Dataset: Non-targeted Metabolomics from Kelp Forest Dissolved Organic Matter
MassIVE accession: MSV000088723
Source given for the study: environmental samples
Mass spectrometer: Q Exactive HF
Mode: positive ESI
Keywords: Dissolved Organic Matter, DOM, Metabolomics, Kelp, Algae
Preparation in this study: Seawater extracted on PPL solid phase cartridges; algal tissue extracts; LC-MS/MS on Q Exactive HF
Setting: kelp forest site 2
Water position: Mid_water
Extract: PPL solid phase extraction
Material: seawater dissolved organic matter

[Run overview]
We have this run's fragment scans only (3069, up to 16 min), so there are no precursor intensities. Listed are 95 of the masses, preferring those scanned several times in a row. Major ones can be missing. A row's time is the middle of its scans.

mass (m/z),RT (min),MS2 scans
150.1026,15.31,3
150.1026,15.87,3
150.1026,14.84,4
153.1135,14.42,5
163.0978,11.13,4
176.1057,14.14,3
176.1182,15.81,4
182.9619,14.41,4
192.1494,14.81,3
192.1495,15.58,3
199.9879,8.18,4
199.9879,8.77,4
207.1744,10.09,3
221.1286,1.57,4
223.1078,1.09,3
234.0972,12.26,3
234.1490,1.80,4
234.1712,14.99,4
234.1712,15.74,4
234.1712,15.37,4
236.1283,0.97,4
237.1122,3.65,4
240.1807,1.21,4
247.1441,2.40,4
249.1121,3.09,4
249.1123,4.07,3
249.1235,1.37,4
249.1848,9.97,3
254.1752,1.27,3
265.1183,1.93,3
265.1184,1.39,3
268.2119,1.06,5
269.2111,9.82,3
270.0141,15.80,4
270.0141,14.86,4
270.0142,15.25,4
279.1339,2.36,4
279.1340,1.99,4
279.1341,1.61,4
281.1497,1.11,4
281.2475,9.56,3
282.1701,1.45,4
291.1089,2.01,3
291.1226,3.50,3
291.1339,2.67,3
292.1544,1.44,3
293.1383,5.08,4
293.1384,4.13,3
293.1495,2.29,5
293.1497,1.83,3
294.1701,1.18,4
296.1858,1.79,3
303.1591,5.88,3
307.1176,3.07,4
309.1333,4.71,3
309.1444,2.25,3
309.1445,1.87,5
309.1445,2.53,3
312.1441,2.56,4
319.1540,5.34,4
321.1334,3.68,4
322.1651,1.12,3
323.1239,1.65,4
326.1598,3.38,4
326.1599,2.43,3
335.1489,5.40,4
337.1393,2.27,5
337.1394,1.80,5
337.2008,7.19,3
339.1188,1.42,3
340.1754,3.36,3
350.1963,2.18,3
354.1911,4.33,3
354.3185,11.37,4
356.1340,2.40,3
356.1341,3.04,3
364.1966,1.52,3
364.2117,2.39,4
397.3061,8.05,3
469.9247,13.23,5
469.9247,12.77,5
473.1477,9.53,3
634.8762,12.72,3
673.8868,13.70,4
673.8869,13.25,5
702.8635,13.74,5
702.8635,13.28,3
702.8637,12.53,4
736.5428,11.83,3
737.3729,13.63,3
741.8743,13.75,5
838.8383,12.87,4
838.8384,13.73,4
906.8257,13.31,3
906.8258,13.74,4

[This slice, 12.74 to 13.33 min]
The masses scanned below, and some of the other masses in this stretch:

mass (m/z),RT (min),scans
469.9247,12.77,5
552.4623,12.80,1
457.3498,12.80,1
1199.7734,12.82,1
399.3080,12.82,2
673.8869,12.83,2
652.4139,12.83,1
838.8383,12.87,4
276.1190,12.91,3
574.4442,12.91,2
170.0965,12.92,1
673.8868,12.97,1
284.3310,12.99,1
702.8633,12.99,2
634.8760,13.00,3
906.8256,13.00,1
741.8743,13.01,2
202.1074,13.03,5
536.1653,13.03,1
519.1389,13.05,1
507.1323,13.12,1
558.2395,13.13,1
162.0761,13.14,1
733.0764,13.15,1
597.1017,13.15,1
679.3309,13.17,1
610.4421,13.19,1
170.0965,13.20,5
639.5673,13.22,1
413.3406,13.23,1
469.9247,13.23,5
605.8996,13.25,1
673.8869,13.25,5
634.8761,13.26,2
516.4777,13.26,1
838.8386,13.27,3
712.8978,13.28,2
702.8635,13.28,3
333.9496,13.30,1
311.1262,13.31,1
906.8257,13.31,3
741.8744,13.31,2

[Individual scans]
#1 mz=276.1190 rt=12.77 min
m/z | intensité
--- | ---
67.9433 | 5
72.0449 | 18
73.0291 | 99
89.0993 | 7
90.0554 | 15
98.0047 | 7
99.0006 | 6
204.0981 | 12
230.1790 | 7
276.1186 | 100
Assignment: Ion formula C10H18N3O6+; adduct and structure open.
Peak assignments:
  72.0449 C3H6NO+
  73.0291 C3H5O2+
  90.0554 C3H8NO2+ loss of C7H10N2O4
  204.0981 C7H14N3O4+ loss of C3H4O2
  276.1186 precursor

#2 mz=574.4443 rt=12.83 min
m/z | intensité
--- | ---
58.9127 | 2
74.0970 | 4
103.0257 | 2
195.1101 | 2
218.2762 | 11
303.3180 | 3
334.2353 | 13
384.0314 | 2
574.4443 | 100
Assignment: C33H61NNaO5+; most likely C33H61NO5 as [M+Na]+. No structure assigned. Likely class: Carboxylic acids and derivatives. This ion alone may not settle the call.
Peak assignments:
  74.0970 C4H12N+
  334.2353 C18H33NNaO3+
  574.4443 precursor

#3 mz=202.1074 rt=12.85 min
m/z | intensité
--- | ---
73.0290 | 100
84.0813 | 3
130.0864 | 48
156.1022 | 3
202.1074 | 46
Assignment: Ion formula C9H16NO4+; adduct and structure open.
Peak assignments:
  73.0290 C3H5O2+ loss of C6H11NO2
  130.0864 C6H12NO2+ loss of C3H4O2
  202.1074 precursor

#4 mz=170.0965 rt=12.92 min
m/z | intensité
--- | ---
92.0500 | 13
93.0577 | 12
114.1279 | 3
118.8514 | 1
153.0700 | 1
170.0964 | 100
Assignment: Ion formula C12H12N+; adduct and structure open. Likely class: Benzene and substituted derivatives.
Peak assignments:
  92.0500 C6H6N+ loss of C6H6
  93.0577 C6H7N+•
  153.0700 C12H9+ loss of NH3
  170.0964 precursor

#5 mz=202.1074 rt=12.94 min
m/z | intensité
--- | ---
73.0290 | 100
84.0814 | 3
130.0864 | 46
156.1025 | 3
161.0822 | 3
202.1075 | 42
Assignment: Ion formula C9H16NO4+; adduct and structure open. Likely class: Carboxylic acids and derivatives.
Peak assignments:
  73.0290 C3H5O2+ loss of C6H11NO2
  130.0864 C6H12NO2+ loss of C3H4O2
  202.1075 precursor

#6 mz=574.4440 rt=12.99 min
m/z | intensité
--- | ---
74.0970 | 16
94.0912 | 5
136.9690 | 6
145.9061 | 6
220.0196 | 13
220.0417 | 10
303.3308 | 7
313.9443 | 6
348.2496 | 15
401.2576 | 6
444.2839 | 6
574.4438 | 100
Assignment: Tentative composition C33H61NNaO5+. This ion alone may not settle the call.

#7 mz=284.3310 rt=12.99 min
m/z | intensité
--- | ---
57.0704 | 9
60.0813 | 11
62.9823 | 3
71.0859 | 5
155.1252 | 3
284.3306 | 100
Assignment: Ion formula C19H42N+; adduct and structure open. Likely class: Organonitrogen compounds.
Peak assignments:
  57.0704 C4H9+
  60.0813 C3H10N+
  71.0859 C5H11+
  284.3306 precursor

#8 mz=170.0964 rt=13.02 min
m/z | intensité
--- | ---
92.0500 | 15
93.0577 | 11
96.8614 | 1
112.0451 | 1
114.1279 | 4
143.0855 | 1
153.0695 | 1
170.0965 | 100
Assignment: Ion formula C12H12N+; adduct and structure open. Likely class: Benzene and substituted derivatives.
Peak assignments:
  92.0500 C6H6N+ loss of C6H6
  93.0577 C6H7N+•
  143.0855 C11H11+ loss of HCN
  153.0695 C12H9+ loss of NH3
  170.0965 precursor

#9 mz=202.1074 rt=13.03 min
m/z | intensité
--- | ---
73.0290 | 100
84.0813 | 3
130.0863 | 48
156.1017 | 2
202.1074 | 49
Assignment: Ion formula C9H16NO4+; adduct and structure open. Likely class: Carboxylic acids and derivatives.
Peak assignments:
  73.0290 C3H5O2+ loss of C6H11NO2
  130.0863 C6H12NO2+ loss of C3H4O2
  202.1074 precursor

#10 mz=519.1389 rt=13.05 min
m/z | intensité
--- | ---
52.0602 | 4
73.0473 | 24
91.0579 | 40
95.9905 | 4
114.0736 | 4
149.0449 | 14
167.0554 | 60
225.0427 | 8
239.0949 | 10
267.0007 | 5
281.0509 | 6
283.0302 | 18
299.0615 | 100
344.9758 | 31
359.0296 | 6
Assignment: Reads as siloxane background ion.

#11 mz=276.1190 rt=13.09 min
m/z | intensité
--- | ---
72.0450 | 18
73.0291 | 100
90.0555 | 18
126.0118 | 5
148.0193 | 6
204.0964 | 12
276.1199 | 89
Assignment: Ion formula C10H18N3O6+; adduct and structure open.
Peak assignments:
  72.0450 C3H6NO+
  73.0291 C3H5O2+
  90.0555 C3H8NO2+ loss of C7H10N2O4
  276.1199 precursor

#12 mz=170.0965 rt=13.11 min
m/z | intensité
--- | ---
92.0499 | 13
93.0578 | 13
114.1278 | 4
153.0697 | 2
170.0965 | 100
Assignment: Ion formula C12H12N+; adduct and structure open. Likely class: Benzene and substituted derivatives.
Peak assignments:
  92.0499 C6H6N+ loss of C6H6
  93.0578 C6H7N+•
  153.0697 C12H9+ loss of NH3
  170.0965 precursor

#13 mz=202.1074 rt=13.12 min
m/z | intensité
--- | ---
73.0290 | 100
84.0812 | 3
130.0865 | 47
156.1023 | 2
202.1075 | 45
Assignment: Ion formula C9H16NO4+; adduct and structure open.
Peak assignments:
  73.0290 C3H5O2+ loss of C6H11NO2
  130.0865 C6H12NO2+ loss of C3H4O2
  202.1075 precursor

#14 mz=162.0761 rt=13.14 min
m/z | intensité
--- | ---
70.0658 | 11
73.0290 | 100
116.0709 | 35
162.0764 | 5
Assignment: Ion formula C6H12NO4+; adduct and structure open.
Peak assignments:
  70.0658 C4H8N+ loss of C2H4O4
  73.0290 C3H5O2+ loss of C3H7NO2
  116.0709 C5H10NO2+ loss of CH2O2
  162.0764 precursor

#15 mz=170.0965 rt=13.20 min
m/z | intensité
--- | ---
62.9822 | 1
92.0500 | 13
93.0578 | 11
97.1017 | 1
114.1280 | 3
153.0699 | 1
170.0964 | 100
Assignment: Ion formula C12H12N+; adduct and structure open. Likely class: Benzene and substituted derivatives.
Peak assignments:
  92.0500 C6H6N+ loss of C6H6
  93.0578 C6H7N+•
  153.0699 C12H9+ loss of NH3
  170.0964 precursor

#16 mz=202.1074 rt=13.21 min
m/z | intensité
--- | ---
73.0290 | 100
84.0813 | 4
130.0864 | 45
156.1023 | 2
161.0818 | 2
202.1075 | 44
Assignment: Ion formula C9H16NO4+; adduct and structure open. Likely class: Carboxylic acids and derivatives.
Peak assignments:
  73.0290 C3H5O2+ loss of C6H11NO2
  130.0864 C6H12NO2+ loss of C3H4O2
  202.1075 precursor

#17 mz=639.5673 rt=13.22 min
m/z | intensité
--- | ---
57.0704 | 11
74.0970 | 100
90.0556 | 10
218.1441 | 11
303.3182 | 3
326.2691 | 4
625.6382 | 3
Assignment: Formula only (level 4): C38H74N2O5, [M+H]+.
Peak assignments:
  57.0704 C4H9+
  74.0970 C4H12N+
  90.0556 C3H8NO2+
  326.2691 C19H36NO3+

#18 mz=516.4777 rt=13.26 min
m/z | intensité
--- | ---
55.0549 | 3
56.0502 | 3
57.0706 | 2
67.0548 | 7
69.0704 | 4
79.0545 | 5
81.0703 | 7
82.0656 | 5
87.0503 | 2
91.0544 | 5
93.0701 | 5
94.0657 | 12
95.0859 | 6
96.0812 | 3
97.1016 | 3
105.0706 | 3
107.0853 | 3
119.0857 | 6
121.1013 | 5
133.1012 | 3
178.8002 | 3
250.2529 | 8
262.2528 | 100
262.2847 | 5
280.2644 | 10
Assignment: Tentatively the lipid Cer 34:3;O2 (C34H63NO3, [M+H-H2O]+).
Peak assignments:
  67.0548 C5H7+
  69.0704 C5H9+
  79.0545 C6H7+
  81.0703 C6H9+
  82.0656 C5H8N+
  91.0544 C7H7+
  93.0701 C7H9+
  94.0657 C6H8N+
  95.0859 C7H11+
  119.0857 C9H11+
  121.1013 C9H13+
  250.2529 C17H32N+
  262.2528 C18H32N+
  280.2644 C18H34NO+

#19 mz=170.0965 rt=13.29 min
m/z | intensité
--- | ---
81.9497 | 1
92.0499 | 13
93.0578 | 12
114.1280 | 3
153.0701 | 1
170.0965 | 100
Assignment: Ion formula C12H12N+; adduct and structure open. Likely class: Benzene and substituted derivatives.
Peak assignments:
  92.0499 C6H6N+ loss of C6H6
  93.0578 C6H7N+•
  153.0701 C12H9+ loss of NH3
  170.0965 precursor

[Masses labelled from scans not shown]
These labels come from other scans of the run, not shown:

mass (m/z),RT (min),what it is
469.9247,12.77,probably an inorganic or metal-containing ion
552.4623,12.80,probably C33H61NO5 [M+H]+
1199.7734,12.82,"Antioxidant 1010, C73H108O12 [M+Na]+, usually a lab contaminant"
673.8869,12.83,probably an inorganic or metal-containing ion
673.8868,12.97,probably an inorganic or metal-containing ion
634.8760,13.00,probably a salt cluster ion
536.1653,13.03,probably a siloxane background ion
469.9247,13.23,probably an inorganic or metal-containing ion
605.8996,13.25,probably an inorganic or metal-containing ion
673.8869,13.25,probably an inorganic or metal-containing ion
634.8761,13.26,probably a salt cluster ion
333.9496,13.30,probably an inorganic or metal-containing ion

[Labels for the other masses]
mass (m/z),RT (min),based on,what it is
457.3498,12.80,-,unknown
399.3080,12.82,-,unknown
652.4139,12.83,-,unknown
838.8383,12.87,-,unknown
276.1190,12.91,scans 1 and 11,C10H18N3O6+
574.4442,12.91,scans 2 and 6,probably C33H61NO5 [M+Na]+
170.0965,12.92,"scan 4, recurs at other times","C12H12N+ (perhaps background, or a peak's tail)"
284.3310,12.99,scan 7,C19H42N+
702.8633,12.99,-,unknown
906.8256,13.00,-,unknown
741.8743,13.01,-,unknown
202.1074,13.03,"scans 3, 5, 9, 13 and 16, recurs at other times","C9H16NO4+ (perhaps background, or a peak's tail)"
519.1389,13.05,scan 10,probably a siloxane background ion
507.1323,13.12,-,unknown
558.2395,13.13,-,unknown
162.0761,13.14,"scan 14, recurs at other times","C6H12NO4+ (perhaps background, or a peak's tail)"
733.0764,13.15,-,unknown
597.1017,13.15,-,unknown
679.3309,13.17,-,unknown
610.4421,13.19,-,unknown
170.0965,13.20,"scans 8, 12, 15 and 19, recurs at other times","C12H12N+ (perhaps background, or a peak's tail)"
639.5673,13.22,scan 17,probably C38H74N2O5 [M+H]+
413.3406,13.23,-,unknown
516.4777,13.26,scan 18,"tentatively Cer 34:3;O2, C34H63NO3 [M+H-H2O]+"
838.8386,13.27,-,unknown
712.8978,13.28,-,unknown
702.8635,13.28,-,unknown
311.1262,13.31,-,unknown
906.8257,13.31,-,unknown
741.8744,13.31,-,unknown